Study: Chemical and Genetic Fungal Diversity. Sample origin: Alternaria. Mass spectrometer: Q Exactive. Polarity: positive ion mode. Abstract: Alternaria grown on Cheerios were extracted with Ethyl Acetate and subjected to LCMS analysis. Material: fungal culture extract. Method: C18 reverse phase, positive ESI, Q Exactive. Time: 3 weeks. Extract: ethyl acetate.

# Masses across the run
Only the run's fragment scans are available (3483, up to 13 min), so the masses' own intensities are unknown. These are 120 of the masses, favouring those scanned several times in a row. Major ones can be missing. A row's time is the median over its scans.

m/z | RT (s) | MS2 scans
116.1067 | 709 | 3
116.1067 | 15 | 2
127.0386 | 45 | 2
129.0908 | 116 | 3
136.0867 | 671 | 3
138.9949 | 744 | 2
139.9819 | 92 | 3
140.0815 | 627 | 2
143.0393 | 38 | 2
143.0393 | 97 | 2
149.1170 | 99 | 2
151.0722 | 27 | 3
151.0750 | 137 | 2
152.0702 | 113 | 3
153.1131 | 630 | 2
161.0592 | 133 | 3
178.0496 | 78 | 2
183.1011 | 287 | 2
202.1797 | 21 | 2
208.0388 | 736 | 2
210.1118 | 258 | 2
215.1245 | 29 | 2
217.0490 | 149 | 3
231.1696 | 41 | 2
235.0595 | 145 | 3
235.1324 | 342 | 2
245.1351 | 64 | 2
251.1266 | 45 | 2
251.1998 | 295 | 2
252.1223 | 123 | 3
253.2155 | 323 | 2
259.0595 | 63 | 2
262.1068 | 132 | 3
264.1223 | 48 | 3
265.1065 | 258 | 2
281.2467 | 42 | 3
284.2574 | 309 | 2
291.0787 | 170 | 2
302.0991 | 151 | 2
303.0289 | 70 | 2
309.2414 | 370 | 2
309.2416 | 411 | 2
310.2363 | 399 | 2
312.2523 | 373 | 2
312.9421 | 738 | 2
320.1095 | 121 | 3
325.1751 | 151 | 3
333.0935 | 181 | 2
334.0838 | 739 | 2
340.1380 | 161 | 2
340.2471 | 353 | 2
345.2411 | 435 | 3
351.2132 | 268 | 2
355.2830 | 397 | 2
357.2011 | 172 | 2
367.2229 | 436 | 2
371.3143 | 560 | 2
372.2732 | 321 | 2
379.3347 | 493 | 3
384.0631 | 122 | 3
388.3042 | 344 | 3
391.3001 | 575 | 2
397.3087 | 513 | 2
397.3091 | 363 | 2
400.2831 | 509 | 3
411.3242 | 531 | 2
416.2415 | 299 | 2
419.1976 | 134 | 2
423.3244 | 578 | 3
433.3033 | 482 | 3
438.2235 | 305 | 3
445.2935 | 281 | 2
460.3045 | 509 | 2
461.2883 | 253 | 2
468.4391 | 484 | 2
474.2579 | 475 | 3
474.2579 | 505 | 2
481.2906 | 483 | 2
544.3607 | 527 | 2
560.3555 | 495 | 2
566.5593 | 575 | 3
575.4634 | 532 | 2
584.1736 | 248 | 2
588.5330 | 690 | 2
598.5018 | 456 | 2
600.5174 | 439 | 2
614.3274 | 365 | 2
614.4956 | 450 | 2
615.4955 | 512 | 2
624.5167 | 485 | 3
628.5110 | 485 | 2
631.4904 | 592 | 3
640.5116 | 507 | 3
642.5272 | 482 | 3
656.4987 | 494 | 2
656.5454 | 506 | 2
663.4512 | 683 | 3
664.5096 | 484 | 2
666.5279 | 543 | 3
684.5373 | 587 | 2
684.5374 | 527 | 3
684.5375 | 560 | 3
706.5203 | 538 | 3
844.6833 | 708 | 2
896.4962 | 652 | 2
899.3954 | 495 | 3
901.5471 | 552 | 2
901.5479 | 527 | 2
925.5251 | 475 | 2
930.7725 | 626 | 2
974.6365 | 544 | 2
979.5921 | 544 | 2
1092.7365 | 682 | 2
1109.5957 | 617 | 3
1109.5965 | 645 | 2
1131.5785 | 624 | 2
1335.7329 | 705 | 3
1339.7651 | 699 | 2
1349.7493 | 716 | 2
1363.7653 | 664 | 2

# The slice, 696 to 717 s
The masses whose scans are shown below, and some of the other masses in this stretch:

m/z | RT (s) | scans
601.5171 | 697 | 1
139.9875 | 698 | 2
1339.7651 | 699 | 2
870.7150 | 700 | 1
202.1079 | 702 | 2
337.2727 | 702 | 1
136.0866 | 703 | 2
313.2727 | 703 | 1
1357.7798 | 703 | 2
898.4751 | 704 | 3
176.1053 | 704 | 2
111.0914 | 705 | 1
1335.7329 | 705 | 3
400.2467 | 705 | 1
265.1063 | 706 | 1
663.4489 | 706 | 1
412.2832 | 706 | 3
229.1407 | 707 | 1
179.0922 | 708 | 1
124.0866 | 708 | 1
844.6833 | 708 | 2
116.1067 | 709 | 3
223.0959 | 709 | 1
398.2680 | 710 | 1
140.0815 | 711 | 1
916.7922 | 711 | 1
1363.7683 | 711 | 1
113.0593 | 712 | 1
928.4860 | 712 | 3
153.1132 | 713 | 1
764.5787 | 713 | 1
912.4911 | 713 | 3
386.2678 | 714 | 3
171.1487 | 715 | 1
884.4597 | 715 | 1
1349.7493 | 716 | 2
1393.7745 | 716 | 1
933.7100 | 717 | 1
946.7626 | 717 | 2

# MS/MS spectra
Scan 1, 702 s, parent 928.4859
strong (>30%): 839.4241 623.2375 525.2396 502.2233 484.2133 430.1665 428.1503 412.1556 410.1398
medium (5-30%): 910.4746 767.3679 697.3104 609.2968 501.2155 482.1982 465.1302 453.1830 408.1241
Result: Best ion formula, uncertain: C46H74NO18+. This scan alone may not settle the call. Confidence 0.72.
Peaks: 910.4746: C46H72NO17+ (loss of H2O) | 767.3679: C35H59O18+ | 525.2396: C22H39NO13+• | 501.2155: C20H37O14+ | 482.1982: C20H34O13+• | 453.1830: C33H25O2+ | 410.1398: C16H26O12+• | 408.1241: C16H24O12+•

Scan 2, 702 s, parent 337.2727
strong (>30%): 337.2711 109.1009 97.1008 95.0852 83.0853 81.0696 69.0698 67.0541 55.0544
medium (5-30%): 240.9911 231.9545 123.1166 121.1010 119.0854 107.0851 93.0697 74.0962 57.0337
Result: Tentatively the lipid MG 18:2 (C21H38O4, [M+H-H2O]+). Confidence 0.69.
Peaks: 337.2711: precursor | 123.1166: C9H15+ | 119.0854: C9H11+ | 109.1009: C8H13+ | 107.0851: C8H11+ | 97.1008: C7H13+ | 95.0852: C7H11+ | 93.0697: C7H9+ | 83.0853: C6H11+ | 81.0696: C6H9+ | 69.0698: C5H9+ | 67.0541: C5H7+ | 57.0337: C3H5O+ | 55.0544: C4H7+

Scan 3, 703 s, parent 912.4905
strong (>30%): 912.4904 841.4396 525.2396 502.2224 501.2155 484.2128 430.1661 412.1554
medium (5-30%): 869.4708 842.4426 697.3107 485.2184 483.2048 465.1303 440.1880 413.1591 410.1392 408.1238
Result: Unknown.

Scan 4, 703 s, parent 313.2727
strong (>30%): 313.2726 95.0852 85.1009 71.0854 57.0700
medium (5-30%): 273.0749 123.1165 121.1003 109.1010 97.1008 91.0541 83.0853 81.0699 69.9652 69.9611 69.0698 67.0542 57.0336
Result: Likely the lipid MG 16:0 (C19H38O4, [M+H-H2O]+). Confidence 0.90.
Peaks: 313.2726: precursor | 123.1165: C9H15+ | 109.1010: C8H13+ | 97.1008: C7H13+ | 95.0852: C7H11+ | 91.0541: C7H7+ | 85.1009: C6H13+ | 83.0853: C6H11+ | 81.0699: C6H9+ | 71.0854: C5H11+ | 69.0698: C5H9+ | 67.0542: C5H7+ | 57.0700: C4H9+ | 57.0336: C3H5O+

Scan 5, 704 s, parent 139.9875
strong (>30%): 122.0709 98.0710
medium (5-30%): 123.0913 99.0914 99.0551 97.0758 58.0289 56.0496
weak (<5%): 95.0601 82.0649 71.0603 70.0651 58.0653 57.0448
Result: No confident match or formula.

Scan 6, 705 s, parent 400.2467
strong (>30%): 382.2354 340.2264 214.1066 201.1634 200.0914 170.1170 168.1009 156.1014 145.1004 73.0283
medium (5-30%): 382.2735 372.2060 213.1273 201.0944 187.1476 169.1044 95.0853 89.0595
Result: Ion formula C24H34NO4+; adduct and structure open. This scan alone may not settle the call. Confidence 0.97.
Peaks: 382.2354: C24H32NO3+ (loss of H2O) | 340.2264: C22H30NO2+ (loss of C2H4O2) | 214.1066: C10H16NO4+ | 213.1273: C15H17O+ | 201.1634: C15H21+ | 200.0914: C9H14NO4+ | 187.1476: C14H19+ | 170.1170: C9H16NO2+ | 168.1009: C9H14NO2+ | 156.1014: C8H14NO2+ | 145.1004: C11H13+ | 95.0853: C7H11+ | 73.0283: C3H5O2+

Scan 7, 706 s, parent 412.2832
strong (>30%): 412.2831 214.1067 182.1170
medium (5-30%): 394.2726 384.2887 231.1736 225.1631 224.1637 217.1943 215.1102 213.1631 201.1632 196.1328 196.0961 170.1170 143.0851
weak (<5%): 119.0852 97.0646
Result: Ion formula C26H38NO3+; adduct and structure open. Confidence 0.99. Class: Prenol lipids.
Peaks: 412.2831: precursor | 394.2726: C26H36NO2+ (loss of H2O) | 384.2887: C25H38NO2+ (loss of CO) | 231.1736: C16H23O+ | 225.1631: C17H21+ | 224.1637: C13H22NO2+ | 217.1943: C16H25+ | 213.1631: C16H21+ | 201.1632: C15H21+ | 196.1328: C11H18NO2+ | 196.0961: C10H14NO3+ | 182.1170: C10H16NO2+ | 170.1170: C9H16NO2+ | 143.0851: C11H11+ | 119.0852: C9H11+ | 97.0646: C6H9O+

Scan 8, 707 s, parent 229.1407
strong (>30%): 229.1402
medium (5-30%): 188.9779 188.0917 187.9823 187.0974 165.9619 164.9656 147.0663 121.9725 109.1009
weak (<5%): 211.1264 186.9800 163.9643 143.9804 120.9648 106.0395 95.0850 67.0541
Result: Low-mass fragments fit 106.0395 C5H4N3+.

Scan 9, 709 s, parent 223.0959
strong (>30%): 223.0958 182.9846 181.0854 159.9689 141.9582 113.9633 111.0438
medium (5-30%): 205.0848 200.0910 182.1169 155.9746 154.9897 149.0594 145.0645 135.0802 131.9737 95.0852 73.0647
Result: Ion formula C12H15O4+; adduct and structure open. This scan alone may not settle the call.

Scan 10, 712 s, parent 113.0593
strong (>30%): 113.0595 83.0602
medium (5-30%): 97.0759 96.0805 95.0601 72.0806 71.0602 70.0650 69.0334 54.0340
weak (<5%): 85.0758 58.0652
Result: Low-mass fragments fit 83.0602 C4H7N2+, 71.0602 C3H7N2+, 69.0334 C4H5O+, 54.0340 C3H4N+.

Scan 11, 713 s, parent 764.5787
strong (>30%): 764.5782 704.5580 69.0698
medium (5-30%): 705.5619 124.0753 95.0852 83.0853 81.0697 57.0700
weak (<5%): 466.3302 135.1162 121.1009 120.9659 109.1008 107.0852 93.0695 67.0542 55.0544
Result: Neutral losses: C2H4O2 to 704.5580. Low-mass fragments fit 135.1162 C10H15+, 124.0753 C7H10NO+, 109.1008 C8H13+, 107.0852 C8H11+, 95.0852 C7H11+, 93.0695 C7H9+, 83.0853 C6H11+, 81.0697 C6H9+, 69.0698 C5H9+, 67.0542 C5H7+, 57.0700 C4H9+, 55.0544 C4H7+.

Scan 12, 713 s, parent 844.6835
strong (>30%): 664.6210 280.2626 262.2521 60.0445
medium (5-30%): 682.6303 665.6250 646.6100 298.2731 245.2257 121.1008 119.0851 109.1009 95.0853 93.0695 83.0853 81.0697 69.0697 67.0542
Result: Tentatively the lipid HexCer 42:1;O4 (C48H93NO10, [M+H]+). Confidence 0.63.
Peaks: 682.6303: C42H84NO5+ | 664.6210: C42H82NO4+ | 646.6100: C42H80NO3+ | 298.2731: C18H36NO2+ | 280.2626: C18H34NO+ | 262.2521: C18H32N+ | 245.2257: C18H29+ | 119.0851: C9H11+ | 109.1009: C8H13+ | 95.0853: C7H11+ | 93.0695: C7H9+ | 83.0853: C6H11+ | 81.0697: C6H9+ | 69.0697: C5H9+ | 67.0542: C5H7+ | 60.0445: C2H6NO+

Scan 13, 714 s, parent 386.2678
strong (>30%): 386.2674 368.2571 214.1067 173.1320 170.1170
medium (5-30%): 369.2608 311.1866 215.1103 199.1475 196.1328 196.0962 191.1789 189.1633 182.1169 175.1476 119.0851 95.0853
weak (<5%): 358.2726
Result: Likely formula C24H35NO3 ([M+H]+, ion C24H36NO3+). Confidence 0.92.
Peaks: 386.2674: precursor | 368.2571: C24H34NO2+ (loss of H2O) | 358.2726: C23H36NO2+ (loss of CO) | 199.1475: C15H19+ | 196.1328: C11H18NO2+ | 196.0962: C10H14NO3+ | 191.1789: C14H23+ | 189.1633: C14H21+ | 182.1169: C10H16NO2+ | 175.1476: C13H19+ | 173.1320: C13H17+ | 170.1170: C9H16NO2+ | 119.0851: C9H11+ | 95.0853: C7H11+

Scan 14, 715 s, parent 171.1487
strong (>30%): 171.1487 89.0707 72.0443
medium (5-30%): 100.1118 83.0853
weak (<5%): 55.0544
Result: Likely formula C9H18N2O ([M+H]+, ion C9H19N2O+). Confidence 0.88.
Peaks: 171.1487: precursor | 100.1118: C6H14N+ (loss of C3H5NO) | 89.0707: C3H9N2O+ (loss of C6H10) | 83.0853: C6H11+ (loss of C3H8N2O) | 72.0443: C3H6NO+ (loss of C6H13N) | 55.0544: C4H7+
Ranked candidates for C9H18N2O [M+H]+: 3-Cyclohexyl-1,1-dimethylurea, CN(C)C(=O)NC1CCCCC1: 0.27 | something else: 0.73

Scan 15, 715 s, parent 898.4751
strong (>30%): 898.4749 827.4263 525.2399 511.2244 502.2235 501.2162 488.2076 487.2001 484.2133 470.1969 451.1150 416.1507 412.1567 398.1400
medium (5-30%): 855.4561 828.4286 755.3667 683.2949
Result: No annotation.

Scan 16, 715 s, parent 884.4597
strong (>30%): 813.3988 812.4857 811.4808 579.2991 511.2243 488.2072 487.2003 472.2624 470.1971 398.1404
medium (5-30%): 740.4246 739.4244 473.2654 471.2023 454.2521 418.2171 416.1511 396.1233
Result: Not annotated.

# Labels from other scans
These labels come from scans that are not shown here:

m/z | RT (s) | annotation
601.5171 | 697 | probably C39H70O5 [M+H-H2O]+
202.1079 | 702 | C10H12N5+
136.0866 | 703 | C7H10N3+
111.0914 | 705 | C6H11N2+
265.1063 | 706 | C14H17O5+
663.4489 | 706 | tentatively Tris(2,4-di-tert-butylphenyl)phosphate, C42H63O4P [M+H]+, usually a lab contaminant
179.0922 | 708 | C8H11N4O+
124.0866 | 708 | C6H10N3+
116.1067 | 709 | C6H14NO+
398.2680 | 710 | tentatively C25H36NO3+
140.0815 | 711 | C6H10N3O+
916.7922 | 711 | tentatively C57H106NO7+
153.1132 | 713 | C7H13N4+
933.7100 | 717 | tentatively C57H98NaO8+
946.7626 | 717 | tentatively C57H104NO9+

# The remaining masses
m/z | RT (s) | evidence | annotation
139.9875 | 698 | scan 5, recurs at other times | unlabelled (perhaps background, or a peak's tail)
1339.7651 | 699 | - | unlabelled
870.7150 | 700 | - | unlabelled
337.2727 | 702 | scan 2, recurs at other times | tentatively MG 18:2, C21H38O4 [M+H-H2O]+ (perhaps background, or a peak's tail)
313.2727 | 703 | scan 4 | likely MG 16:0, C19H38O4 [M+H-H2O]+
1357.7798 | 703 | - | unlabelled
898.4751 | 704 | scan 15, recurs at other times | unlabelled (perhaps background, or a peak's tail)
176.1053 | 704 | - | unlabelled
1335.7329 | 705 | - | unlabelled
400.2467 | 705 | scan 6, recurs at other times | probably C24H34NO4+ (perhaps background, or a peak's tail)
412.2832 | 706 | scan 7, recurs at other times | C26H38NO3+ (perhaps background, or a peak's tail)
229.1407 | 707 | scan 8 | unlabelled
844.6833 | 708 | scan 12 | tentatively HexCer 42:1;O4, C48H93NO10 [M+H]+
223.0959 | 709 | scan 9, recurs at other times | probably C12H15O4+ (perhaps background, or a peak's tail)
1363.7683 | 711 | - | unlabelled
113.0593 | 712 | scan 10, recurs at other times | unlabelled (perhaps background, or a peak's tail)
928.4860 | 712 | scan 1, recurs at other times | tentatively C46H74NO18+ (perhaps background, or a peak's tail)
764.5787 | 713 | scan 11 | unlabelled
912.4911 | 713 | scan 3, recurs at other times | unlabelled (perhaps background, or a peak's tail)
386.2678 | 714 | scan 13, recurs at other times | probably C24H35NO3 [M+H]+ (perhaps background, or a peak's tail)
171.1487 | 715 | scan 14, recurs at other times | probably C9H18N2O [M+H]+ (perhaps background, or a peak's tail)
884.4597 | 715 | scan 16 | unlabelled
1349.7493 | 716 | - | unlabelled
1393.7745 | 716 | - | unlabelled